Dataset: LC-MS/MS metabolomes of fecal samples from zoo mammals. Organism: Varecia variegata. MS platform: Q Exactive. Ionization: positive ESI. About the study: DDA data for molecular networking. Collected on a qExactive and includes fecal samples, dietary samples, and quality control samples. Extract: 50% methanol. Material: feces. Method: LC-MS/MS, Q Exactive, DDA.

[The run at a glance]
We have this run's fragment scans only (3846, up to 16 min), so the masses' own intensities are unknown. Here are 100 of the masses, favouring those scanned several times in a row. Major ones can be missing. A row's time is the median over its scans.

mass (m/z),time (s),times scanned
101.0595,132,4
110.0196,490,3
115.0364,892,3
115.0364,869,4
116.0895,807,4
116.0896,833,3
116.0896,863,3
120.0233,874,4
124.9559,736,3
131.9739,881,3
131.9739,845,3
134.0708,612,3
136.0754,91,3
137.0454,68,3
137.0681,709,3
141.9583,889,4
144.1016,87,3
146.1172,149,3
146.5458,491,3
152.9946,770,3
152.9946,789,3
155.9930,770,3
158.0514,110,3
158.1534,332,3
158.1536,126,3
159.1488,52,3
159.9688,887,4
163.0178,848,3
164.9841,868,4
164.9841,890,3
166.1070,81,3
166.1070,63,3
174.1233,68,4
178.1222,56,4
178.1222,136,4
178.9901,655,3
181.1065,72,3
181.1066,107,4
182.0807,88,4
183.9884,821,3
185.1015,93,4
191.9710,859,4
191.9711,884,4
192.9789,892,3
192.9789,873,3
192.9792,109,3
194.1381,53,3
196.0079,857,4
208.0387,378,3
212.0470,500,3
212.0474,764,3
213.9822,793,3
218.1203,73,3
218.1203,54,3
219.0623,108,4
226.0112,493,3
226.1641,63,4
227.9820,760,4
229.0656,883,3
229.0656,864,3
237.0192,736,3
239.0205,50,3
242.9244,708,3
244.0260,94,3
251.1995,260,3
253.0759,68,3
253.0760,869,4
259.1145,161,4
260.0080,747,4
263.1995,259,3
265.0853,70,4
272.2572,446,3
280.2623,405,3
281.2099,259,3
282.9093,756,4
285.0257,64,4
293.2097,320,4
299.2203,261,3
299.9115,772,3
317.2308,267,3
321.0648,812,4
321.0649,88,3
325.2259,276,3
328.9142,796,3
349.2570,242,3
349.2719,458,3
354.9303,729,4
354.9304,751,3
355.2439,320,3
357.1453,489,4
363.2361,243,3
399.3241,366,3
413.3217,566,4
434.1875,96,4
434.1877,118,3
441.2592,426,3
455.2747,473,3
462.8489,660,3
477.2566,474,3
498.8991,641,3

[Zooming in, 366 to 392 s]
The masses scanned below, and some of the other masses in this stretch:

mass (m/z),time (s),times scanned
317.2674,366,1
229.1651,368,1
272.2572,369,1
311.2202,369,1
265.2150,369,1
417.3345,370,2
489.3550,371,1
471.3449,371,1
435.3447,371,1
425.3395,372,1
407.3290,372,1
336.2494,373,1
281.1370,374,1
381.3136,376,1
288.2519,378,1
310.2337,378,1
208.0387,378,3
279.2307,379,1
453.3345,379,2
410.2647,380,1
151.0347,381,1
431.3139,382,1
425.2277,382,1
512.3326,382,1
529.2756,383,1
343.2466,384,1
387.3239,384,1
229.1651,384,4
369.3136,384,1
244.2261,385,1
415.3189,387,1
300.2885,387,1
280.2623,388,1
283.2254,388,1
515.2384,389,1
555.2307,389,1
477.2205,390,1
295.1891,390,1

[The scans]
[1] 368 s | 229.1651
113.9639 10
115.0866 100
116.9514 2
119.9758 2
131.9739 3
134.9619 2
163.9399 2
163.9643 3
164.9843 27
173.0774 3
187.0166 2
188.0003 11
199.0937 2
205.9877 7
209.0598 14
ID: Ion formula C10H21N4O2+; adduct and structure open. Confidence 0.99.
Annotated peaks:
- 115.0866: C5H11N2O+

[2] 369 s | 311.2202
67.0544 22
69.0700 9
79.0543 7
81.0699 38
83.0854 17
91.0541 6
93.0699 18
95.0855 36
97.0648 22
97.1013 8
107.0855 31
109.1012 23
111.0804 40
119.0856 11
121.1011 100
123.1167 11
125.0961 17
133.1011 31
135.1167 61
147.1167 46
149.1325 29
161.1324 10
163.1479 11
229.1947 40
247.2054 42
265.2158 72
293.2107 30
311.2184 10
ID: Ion formula C18H31O4+; adduct and structure open. Confidence 1.00.
Annotated peaks:
- 67.0544: C5H7+
- 69.0700: C5H9+
- 79.0543: C6H7+
- 81.0699: C6H9+
- 83.0854: C6H11+
- 91.0541: C7H7+
- 93.0699: C7H9+
- 95.0855: C7H11+
- 97.0648: C6H9O+
- 97.1013: C7H13+
- 107.0855: C8H11+
- 109.1012: C8H13+
- 111.0804: C7H11O+
- 119.0856: C9H11+
- 121.1011: C9H13+
- 123.1167: C9H15+
- 125.0961: C8H13O+
- 133.1011: C10H13+
- 135.1167: C10H15+
- 147.1167: C11H15+
- 149.1325: C11H17+
- 161.1324: C12H17+
- 163.1479: C12H19+
- 229.1947: C17H25+
- 247.2054: C17H27O+ (loss of CH2O2 + H2O)
- 265.2158: C17H29O2+ (loss of CH2O2)
- 293.2107: C18H29O3+ (loss of H2O)
- 311.2184: C18H31O4+ (precursor)

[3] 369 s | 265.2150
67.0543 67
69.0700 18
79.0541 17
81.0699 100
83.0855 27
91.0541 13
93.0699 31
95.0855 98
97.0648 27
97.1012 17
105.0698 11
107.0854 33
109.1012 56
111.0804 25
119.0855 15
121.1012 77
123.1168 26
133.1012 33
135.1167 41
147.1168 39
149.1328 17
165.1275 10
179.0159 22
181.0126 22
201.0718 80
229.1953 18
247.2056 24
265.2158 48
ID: Ion formula C17H29O2+; adduct and structure open. Confidence 1.00. Likely class: Fatty Acyls.
Annotated peaks:
- 67.0543: C5H7+
- 69.0700: C5H9+
- 79.0541: C6H7+
- 81.0699: C6H9+
- 83.0855: C6H11+
- 91.0541: C7H7+
- 93.0699: C7H9+
- 95.0855: C7H11+
- 97.0648: C6H9O+
- 97.1012: C7H13+
- 105.0698: C8H9+
- 107.0854: C8H11+
- 109.1012: C8H13+
- 111.0804: C7H11O+
- 119.0855: C9H11+
- 121.1012: C9H13+
- 123.1168: C9H15+
- 133.1012: C10H13+
- 135.1167: C10H15+
- 147.1168: C11H15+
- 149.1328: C11H17+
- 165.1275: C11H17O+
- 229.1953: C17H25+ (loss of 2 H2O)
- 247.2056: C17H27O+ (loss of H2O)
- 265.2158: C17H29O2+ (precursor)

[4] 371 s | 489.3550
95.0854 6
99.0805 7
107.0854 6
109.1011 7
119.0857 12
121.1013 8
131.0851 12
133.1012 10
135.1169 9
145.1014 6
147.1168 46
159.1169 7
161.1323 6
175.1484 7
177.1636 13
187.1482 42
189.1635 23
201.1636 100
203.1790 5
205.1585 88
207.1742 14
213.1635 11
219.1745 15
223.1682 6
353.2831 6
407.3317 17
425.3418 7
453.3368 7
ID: euscaphic acid, CC1CCC2(C(=O)O)CCC3(C)C(=CCC4C5(C)CC(O)C(O)C(C)(C)C5CCC43C)C2C1(C)O or a close isomer (C30H48O5, [M+H]+). Confidence 0.92. Likely class: Prenol lipids.
Annotated peaks:
- 95.0854: C7H11+
- 99.0805: C6H11O+
- 107.0854: C8H11+
- 109.1011: C8H13+
- 119.0857: C9H11+
- 121.1013: C9H13+
- 131.0851: C10H11+
- 133.1012: C10H13+
- 135.1169: C10H15+
- 145.1014: C11H13+
- 147.1168: C11H15+
- 159.1169: C12H15+
- 161.1323: C12H17+
- 175.1484: C13H19+
- 177.1636: C13H21+
- 187.1482: C14H19+
- 189.1635: C14H21+
- 201.1636: C15H21+
- 203.1790: C15H23+
- 205.1585: C14H21O+
- 207.1742: C14H23O+
- 213.1635: C16H21+
- 219.1745: C15H23O+
- 223.1682: C14H23O2+
- 353.2831: C25H37O+
- 407.3317: C29H43O+
- 425.3418: C29H45O2+ (loss of CH2O2 + H2O)
- 453.3368: C30H45O3+ (loss of 2 H2O)
Chance of each structure for C30H48O5 [M+H]+:
- euscaphic acid, CC1CCC2(C(=O)O)CCC3(C)C(=CCC4C5(C)CC(O)C(O)C(C)(C)C5CCC43C)C2C1(C)O: 38%
- arjunic acid, CC1(C)CCC2(C(=O)O)CCC3(C)C(=CCC4C5(C)CC(O)C(O)C(C)(C)C5CCC43C)C2C1O: 7%
- CC(C(=O)O)C1(O)CCC2C3=CCC4C5(C)CC(O)C(O)C(C)(C)C5CCC4(C)C3(C)CCC21C: 4%
- CC1(C)CCC2(C(=O)O)CCC3(C)C(=CCC4C5(C)CC(O)C(O)C(C)(C)C5CCC43C)C2(O)C1: 4%
- something else: 47%

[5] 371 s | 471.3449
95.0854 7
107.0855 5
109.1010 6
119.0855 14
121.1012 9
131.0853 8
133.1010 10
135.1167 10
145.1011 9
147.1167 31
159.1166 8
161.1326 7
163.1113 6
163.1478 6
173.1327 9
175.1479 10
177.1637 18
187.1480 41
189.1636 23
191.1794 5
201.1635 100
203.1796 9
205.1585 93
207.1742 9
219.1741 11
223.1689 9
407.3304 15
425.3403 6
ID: Appears at about the same time as scan 4, and together they fit one molecule, C30H48O5, as [M+H]+ there and [M+H-H2O]+ here. The ion is then C30H47O4+.
Annotated peaks:
- 95.0854: C7H11+
- 107.0855: C8H11+
- 109.1010: C8H13+
- 119.0855: C9H11+
- 121.1012: C9H13+
- 131.0853: C10H11+
- 133.1010: C10H13+
- 135.1167: C10H15+
- 145.1011: C11H13+
- 147.1167: C11H15+
- 159.1166: C12H15+
- 161.1326: C12H17+
- 163.1113: C11H15O+
- 163.1478: C12H19+
- 173.1327: C13H17+
- 175.1479: C13H19+
- 177.1637: C13H21+
- 187.1480: C14H19+
- 189.1636: C14H21+
- 191.1794: C14H23+
- 201.1635: C15H21+
- 203.1796: C15H23+
- 205.1585: C14H21O+
- 207.1742: C14H23O+
- 219.1741: C15H23O+
- 223.1689: C14H23O2+
- 407.3304: C29H43O+ (loss of CH2O2 + H2O)
- 425.3403: C29H45O2+ (loss of CH2O2)

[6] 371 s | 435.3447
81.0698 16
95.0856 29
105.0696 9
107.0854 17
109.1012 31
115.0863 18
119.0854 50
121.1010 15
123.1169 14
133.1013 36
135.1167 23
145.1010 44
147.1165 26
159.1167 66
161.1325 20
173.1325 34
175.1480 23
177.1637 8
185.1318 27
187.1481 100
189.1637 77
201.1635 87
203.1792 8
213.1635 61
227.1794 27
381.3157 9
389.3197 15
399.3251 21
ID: Ion formula C27H47O4+; adduct and structure open. Confidence 1.00. Likely class: Steroids and steroid derivatives.
Annotated peaks:
- 81.0698: C6H9+
- 95.0856: C7H11+
- 105.0696: C8H9+
- 107.0854: C8H11+
- 109.1012: C8H13+
- 119.0854: C9H11+
- 121.1010: C9H13+
- 123.1169: C9H15+
- 133.1013: C10H13+
- 135.1167: C10H15+
- 145.1010: C11H13+
- 147.1165: C11H15+
- 159.1167: C12H15+
- 161.1325: C12H17+
- 173.1325: C13H17+
- 175.1480: C13H19+
- 177.1637: C13H21+
- 185.1318: C14H17+
- 187.1481: C14H19+
- 189.1637: C14H21+
- 201.1635: C15H21+
- 203.1792: C15H23+
- 213.1635: C16H21+
- 227.1794: C17H23+
- 381.3157: C27H41O+ (loss of 3 H2O)
- 399.3251: C27H43O2+ (loss of 2 H2O)

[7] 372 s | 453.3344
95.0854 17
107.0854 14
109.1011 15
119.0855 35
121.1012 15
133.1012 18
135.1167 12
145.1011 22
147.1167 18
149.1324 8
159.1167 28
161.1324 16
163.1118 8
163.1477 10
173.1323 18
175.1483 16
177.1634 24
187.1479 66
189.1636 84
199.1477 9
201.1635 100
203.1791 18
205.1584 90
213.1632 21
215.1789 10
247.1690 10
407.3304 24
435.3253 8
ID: Ion formula C30H45O3+; adduct and structure open. Confidence 1.00. Likely class: Prenol lipids.
Annotated peaks:
- 95.0854: C7H11+
- 107.0854: C8H11+
- 109.1011: C8H13+
- 119.0855: C9H11+
- 121.1012: C9H13+
- 133.1012: C10H13+
- 135.1167: C10H15+
- 145.1011: C11H13+
- 147.1167: C11H15+
- 149.1324: C11H17+
- 159.1167: C12H15+
- 161.1324: C12H17+
- 163.1118: C11H15O+
- 163.1477: C12H19+
- 173.1323: C13H17+
- 175.1483: C13H19+
- 177.1634: C13H21+
- 187.1479: C14H19+
- 189.1636: C14H21+
- 199.1477: C15H19+
- 201.1635: C15H21+
- 203.1791: C15H23+
- 205.1584: C14H21O+
- 213.1632: C16H21+
- 215.1789: C16H23+
- 247.1690: C16H23O2+
- 407.3304: C29H43O+ (loss of CH2O2)
- 435.3253: C30H43O2+ (loss of H2O)

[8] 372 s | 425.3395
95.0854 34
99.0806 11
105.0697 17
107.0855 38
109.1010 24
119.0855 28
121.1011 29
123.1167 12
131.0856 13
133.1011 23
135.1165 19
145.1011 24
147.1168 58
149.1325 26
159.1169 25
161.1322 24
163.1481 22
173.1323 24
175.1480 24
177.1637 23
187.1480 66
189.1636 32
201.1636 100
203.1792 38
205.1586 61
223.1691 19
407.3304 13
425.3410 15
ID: Ion formula C29H45O2+; adduct and structure open. Confidence 0.99. Likely class: Prenol lipids.
Annotated peaks:
- 95.0854: C7H11+
- 99.0806: C6H11O+
- 105.0697: C8H9+
- 107.0855: C8H11+
- 109.1010: C8H13+
- 119.0855: C9H11+
- 121.1011: C9H13+
- 123.1167: C9H15+
- 131.0856: C10H11+
- 133.1011: C10H13+
- 135.1165: C10H15+
- 145.1011: C11H13+
- 147.1168: C11H15+
- 149.1325: C11H17+
- 159.1169: C12H15+
- 161.1322: C12H17+
- 163.1481: C12H19+
- 173.1323: C13H17+
- 175.1480: C13H19+
- 177.1637: C13H21+
- 187.1480: C14H19+
- 189.1636: C14H21+
- 201.1636: C15H21+
- 203.1792: C15H23+
- 205.1586: C14H21O+
- 223.1691: C14H23O2+
- 407.3304: C29H43O+ (loss of H2O)
- 425.3410: C29H45O2+ (precursor)

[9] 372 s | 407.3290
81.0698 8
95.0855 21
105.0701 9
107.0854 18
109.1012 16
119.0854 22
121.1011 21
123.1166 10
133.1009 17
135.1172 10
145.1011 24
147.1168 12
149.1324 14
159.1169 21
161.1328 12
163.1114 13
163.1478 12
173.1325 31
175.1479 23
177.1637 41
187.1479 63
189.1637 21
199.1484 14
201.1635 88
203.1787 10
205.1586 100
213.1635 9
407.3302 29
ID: Ion formula C29H43O+; adduct and structure open. Confidence 0.97.
Annotated peaks:
- 81.0698: C6H9+
- 95.0855: C7H11+
- 105.0701: C8H9+
- 107.0854: C8H11+
- 109.1012: C8H13+
- 119.0854: C9H11+
- 121.1011: C9H13+
- 123.1166: C9H15+
- 133.1009: C10H13+
- 135.1172: C10H15+
- 145.1011: C11H13+
- 147.1168: C11H15+
- 149.1324: C11H17+
- 159.1169: C12H15+
- 161.1328: C12H17+
- 163.1114: C11H15O+
- 163.1478: C12H19+
- 173.1325: C13H17+
- 175.1479: C13H19+
- 177.1637: C13H21+
- 187.1479: C14H19+
- 189.1637: C14H21+
- 199.1484: C15H19+
- 201.1635: C15H21+
- 203.1787: C15H23+
- 205.1586: C14H21O+
- 213.1635: C16H21+
- 407.3302: C29H43O+ (precursor)

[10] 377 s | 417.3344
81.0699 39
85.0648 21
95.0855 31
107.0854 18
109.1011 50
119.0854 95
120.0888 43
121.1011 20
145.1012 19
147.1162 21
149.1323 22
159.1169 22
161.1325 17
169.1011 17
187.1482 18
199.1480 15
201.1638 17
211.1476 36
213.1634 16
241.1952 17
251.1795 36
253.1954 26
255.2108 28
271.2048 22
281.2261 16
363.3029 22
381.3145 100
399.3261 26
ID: Ion formula C27H45O3+; adduct and structure open. Confidence 1.00. Likely class: Steroids and steroid derivatives.
Annotated peaks:
- 81.0699: C6H9+
- 85.0648: C5H9O+
- 95.0855: C7H11+
- 107.0854: C8H11+
- 109.1011: C8H13+
- 119.0854: C9H11+
- 121.1011: C9H13+
- 145.1012: C11H13+
- 147.1162: C11H15+
- 149.1323: C11H17+
- 159.1169: C12H15+
- 161.1325: C12H17+
- 169.1011: C13H13+
- 187.1482: C14H19+
- 199.1480: C15H19+
- 201.1638: C15H21+
- 211.1476: C16H19+
- 213.1634: C16H21+
- 241.1952: C18H25+
- 255.2108: C19H27+
- 271.2048: C19H27O+
- 381.3145: C27H41O+ (loss of 2 H2O)
- 399.3261: C27H43O2+ (loss of H2O)

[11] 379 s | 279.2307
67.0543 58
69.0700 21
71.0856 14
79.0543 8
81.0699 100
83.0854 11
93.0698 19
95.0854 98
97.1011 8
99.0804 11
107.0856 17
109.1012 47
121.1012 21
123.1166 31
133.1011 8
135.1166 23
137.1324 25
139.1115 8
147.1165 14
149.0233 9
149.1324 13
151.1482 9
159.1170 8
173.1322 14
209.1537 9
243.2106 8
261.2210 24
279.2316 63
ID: Ion formula C18H31O2+; adduct and structure open. Confidence 1.00. Likely class: Fatty Acyls.
Annotated peaks:
- 67.0543: C5H7+
- 69.0700: C5H9+
- 71.0856: C5H11+
- 79.0543: C6H7+
- 81.0699: C6H9+
- 83.0854: C6H11+
- 93.0698: C7H9+
- 95.0854: C7H11+
- 97.1011: C7H13+
- 99.0804: C6H11O+
- 107.0856: C8H11+
- 109.1012: C8H13+
- 121.1012: C9H13+
- 123.1166: C9H15+
- 133.1011: C10H13+
- 135.1166: C10H15+
- 137.1324: C10H17+
- 139.1115: C9H15O+
- 147.1165: C11H15+
- 149.1324: C11H17+
- 151.1482: C11H19+
- 209.1537: C13H21O2+ (loss of C5H10)
- 243.2106: C18H27+ (loss of 2 H2O)
- 261.2210: C18H29O+ (loss of H2O)
- 279.2316: C18H31O2+ (precursor)

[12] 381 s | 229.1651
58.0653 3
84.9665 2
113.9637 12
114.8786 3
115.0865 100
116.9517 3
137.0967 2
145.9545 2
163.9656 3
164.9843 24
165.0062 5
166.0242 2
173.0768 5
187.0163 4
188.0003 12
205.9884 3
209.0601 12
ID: Ion formula C10H21N4O2+; adduct and structure open. Confidence 0.99.
Annotated peaks:
- 115.0865: C5H11N2O+

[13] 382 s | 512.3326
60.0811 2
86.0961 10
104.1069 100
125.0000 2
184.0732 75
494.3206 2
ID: Tentatively the lipid LPC 16:0;O (C24H50NO8P, [M+H]+). Confidence 0.99.
Annotated peaks:
- 86.0961: C5H12N+
- 104.1069: C5H14NO+
- 184.0732: C5H15NO4P+

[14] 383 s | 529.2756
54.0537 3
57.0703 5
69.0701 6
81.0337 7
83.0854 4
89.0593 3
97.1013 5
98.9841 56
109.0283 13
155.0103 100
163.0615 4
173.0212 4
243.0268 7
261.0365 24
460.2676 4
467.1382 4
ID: Tentative formulas, best first: C23H46O11P+ 0.72; C28H42NaO8+ 0.18; C25H46KO9+ 0.10. Top candidate: [M+H]+ of C23H45O11P. Under C23H46O11P+: fragment formulas: 261.0365 C6H14O9P+, 243.0268 C6H12O8P+, 173.0212 C3H10O6P+, 155.0103 C3H8O5P+, 109.0283 C6H5O2+, 98.9841 H4O4P+, 97.1013 C7H13+, 83.0854 C6H11+, 81.0337 C5H5O+, 69.0701 C5H9+, 57.0703 C4H9+.

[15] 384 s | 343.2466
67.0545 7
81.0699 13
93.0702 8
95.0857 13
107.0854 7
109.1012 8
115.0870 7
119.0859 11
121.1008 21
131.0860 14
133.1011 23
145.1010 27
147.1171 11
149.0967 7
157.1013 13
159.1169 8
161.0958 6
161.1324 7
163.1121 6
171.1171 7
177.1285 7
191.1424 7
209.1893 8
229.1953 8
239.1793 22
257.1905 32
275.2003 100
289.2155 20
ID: Tentatively the lipid FA 18:2;O3 methyl ester (C19H34O5, [M+H]+). Confidence 0.51.
Annotated peaks:
- 67.0545: C5H7+
- 81.0699: C6H9+
- 93.0702: C7H9+
- 95.0857: C7H11+
- 107.0854: C8H11+
- 109.1012: C8H13+
- 119.0859: C9H11+
- 121.1008: C9H13+
- 131.0860: C10H11+
- 133.1011: C10H13+
- 145.1010: C11H13+
- 147.1171: C11H15+
- 149.0967: C10H13O+
- 157.1013: C12H13+
- 159.1169: C12H15+
- 161.0958: C11H13O+
- 161.1324: C12H17+
- 163.1121: C11H15O+
- 171.1171: C13H15+
- 209.1893: C14H25O+
- 229.1953: C17H25+
- 239.1793: C18H23+
- 257.1905: C18H25O+
- 275.2003: C18H27O2+
- 289.2155: C19H29O2+ (loss of 3 H2O)

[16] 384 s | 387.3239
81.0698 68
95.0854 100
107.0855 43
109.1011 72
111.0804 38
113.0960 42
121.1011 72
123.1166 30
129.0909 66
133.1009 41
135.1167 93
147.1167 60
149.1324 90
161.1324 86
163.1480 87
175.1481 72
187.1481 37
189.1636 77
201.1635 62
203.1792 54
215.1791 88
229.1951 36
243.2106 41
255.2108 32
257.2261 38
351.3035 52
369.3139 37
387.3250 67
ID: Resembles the [M+H-H2O]+ spectrum of 24(S)-hydroxycholesterol (CC(C)C(O)CCC(C)C1CCC2C3CC=C4CC(O)CCC4(C)C3CCC12C, m/z 385.3465); the precursor differs by +O -CH2. Ion formula C26H43O2+. The link is tentative.
Annotated peaks:
- 81.0698: C6H9+
- 95.0854: C7H11+
- 107.0855: C8H11+
- 109.1011: C8H13+
- 111.0804: C7H11O+
- 113.0960: C7H13O+
- 121.1011: C9H13+
- 123.1166: C9H15+
- 129.0909: C7H13O2+
- 133.1009: C10H13+
- 135.1167: C10H15+
- 147.1167: C11H15+
- 149.1324: C11H17+
- 161.1324: C12H17+
- 163.1480: C12H19+
- 175.1481: C13H19+
- 187.1481: C14H19+
- 189.1636: C14H21+
- 201.1635: C15H21+
- 203.1792: C15H23+
- 215.1791: C16H23+
- 229.1951: C17H25+
- 255.2108: C19H27+
- 257.2261: C19H29+
- 369.3139: C26H41O+ (loss of H2O)
- 387.3250: C26H43O2+ (precursor)

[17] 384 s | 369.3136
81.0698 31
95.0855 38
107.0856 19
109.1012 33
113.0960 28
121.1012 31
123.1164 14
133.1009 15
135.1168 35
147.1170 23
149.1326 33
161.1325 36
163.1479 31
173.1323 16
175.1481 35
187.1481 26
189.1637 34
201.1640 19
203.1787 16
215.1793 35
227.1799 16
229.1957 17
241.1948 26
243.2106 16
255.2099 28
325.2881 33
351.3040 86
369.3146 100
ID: Ion formula C26H41O+; adduct and structure open. Confidence 1.00. Likely class: Steroids and steroid derivatives.
Annotated peaks:
- 81.0698: C6H9+
- 95.0855: C7H11+
- 107.0856: C8H11+
- 109.1012: C8H13+
- 113.0960: C7H13O+
- 121.1012: C9H13+
- 123.1164: C9H15+
- 133.1009: C10H13+
- 135.1168: C10H15+
- 147.1170: C11H15+
- 149.1326: C11H17+
- 161.1325: C12H17+
- 163.1479: C12H19+
- 173.1323: C13H17+
- 175.1481: C13H19+
- 187.1481: C14H19+
- 189.1637: C14H21+
- 201.1640: C15H21+
- 203.1787: C15H23+
- 215.1793: C16H23+
- 227.1799: C17H23+
- 229.1957: C17H25+
- 241.1948: C18H25+
- 243.2106: C18H27+
- 255.2099: C19H27+
- 325.2881: C24H37+ (loss of C2H4O)
- 351.3040: C26H39+ (loss of H2O)
- 369.3146: C26H41O+ (precursor)

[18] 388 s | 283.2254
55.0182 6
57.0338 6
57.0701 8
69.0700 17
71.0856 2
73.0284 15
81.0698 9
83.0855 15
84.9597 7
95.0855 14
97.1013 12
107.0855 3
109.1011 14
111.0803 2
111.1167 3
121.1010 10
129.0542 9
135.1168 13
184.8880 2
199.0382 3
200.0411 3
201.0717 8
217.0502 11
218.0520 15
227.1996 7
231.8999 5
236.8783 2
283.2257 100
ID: Tentatively the lipid MG 14:1 (C17H32O4, [M+H-H2O]+). Confidence 0.60.
Annotated peaks:
- 55.0182: C3H3O+
- 57.0338: C3H5O+
- 57.0701: C4H9+
- 69.0700: C5H9+
- 71.0856: C5H11+
- 73.0284: C3H5O2+
- 81.0698: C6H9+
- 83.0855: C6H11+
- 95.0855: C7H11+
- 97.1013: C7H13+
- 107.0855: C8H11+
- 109.1011: C8H13+
- 111.0803: C7H11O+
- 111.1167: C8H15+
- 121.1010: C9H13+
- 129.0542: C6H9O3+
- 135.1168: C10H15+
- 227.1996: C14H27O2+ (loss of C3H4O)
- 283.2257: C17H31O3+ (precursor)

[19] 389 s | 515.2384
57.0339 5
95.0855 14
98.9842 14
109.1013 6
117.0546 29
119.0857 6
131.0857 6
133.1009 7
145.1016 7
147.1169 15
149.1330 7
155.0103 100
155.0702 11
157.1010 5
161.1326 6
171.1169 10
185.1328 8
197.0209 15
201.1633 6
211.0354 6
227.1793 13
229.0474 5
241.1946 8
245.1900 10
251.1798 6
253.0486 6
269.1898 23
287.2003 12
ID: Tentative formulas, best first: C25H40O9P+ 0.73; C30H36NaO6+ 0.14; C27H40KO7+ 0.10. Under C25H40O9P+: assigned ions: 287.2003 C19H27O2+, 269.1898 C19H25O+, 253.0486 C15H9O4+, 251.1798 C19H23+, 245.1900 C17H25O+, 241.1946 C18H25+, 229.0474 C6H14O7P+, 227.1793 C17H23+, 201.1633 C15H21+, 197.0209 C5H10O6P+, 185.1328 C14H17+, 171.1169 C13H15+, 161.1326 C12H17+, 157.1010 C12H13+, 155.0702 C8H11O3+, 155.0103 C3H8O5P+, 149.1330 C11H17+, 147.1169 C11H15+, 145.1016 C11H13+, 133.1009 C10H13+, 131.0857 C10H11+, 119.0857 C9H11+, 117.0546 C5H9O3+, 109.1013 C8H13+, 98.9842 H4O4P+, 95.0855 C7H11+, 57.0339 C3H5O+.

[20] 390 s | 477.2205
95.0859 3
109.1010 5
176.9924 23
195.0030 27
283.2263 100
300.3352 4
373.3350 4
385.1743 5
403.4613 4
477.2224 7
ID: Probably LPG 14:1, C20H39O9P, as [M+Na]+. Confidence 0.86.
Annotated peaks:
- 109.1010: C8H13+
- 176.9924: C3H7NaO5P+
- 195.0030: C3H9NaO6P+
- 283.2263: C17H31O3+
- 385.1743: C17H31NaO6P+ (loss of C3H8O3)
- 477.2224: C20H39NaO9P+ (precursor)

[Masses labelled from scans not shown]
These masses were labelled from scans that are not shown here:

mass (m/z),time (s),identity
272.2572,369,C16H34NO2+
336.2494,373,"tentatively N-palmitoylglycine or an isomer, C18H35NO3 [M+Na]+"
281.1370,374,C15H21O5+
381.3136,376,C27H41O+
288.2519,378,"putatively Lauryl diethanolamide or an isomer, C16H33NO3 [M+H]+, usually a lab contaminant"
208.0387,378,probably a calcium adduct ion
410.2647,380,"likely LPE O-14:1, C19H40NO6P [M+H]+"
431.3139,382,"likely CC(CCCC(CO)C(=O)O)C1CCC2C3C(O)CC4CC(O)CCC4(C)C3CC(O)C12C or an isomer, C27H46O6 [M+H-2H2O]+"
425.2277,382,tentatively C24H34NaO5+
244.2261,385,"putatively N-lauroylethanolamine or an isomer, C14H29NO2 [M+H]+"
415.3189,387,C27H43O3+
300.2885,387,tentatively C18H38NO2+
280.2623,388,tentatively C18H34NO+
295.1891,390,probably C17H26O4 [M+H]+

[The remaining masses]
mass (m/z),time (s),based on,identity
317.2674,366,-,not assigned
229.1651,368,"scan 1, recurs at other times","C10H21N4O2+ (perhaps background, or a peak's tail)"
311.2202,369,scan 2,C18H31O4+
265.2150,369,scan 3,C17H29O2+
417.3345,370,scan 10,C27H45O3+
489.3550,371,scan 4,"euscaphic acid or an isomer, C30H48O5 [M+H]+"
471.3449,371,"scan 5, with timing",probably [M+H-H2O]+ of the molecule that gives 489.3550 (euscaphic acid or an isomer)
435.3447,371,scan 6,C27H47O4+
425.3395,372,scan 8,C29H45O2+
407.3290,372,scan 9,C29H43O+
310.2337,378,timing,"probably [M+Na]+ of the molecule that gives 288.2519 (putatively Lauryl diethanolamide or an isomer), usually a lab contaminant"
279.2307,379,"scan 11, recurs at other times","C18H31O2+ (perhaps background, or a peak's tail)"
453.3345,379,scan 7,C30H45O3+
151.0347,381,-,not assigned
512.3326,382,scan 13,"tentatively LPC 16:0;O, C24H50NO8P [M+H]+"
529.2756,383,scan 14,not assigned
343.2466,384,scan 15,"tentatively FA 18:2;O3 methyl ester, C19H34O5 [M+H]+"
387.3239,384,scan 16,C26H43O2+
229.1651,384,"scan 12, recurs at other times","C10H21N4O2+ (perhaps background, or a peak's tail)"
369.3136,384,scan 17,C26H41O+
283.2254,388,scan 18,"tentatively MG 14:1, C17H32O4 [M+H-H2O]+"
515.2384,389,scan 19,not assigned
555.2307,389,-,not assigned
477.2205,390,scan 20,"likely LPG 14:1, C20H39O9P [M+Na]+"

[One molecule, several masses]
- At 371 s, 2 masses probably come from one molecule, euscaphic acid or an isomer (C30H48O5): 489.3550 [M+H]+ and 471.3449 [M+H-H2O]+.
- At 378 s, 2 masses probably come from one molecule, putatively Lauryl diethanolamide or an isomer (C16H33NO3), usually a lab contaminant: 288.2519 [M+H]+ and 310.2337 [M+Na]+.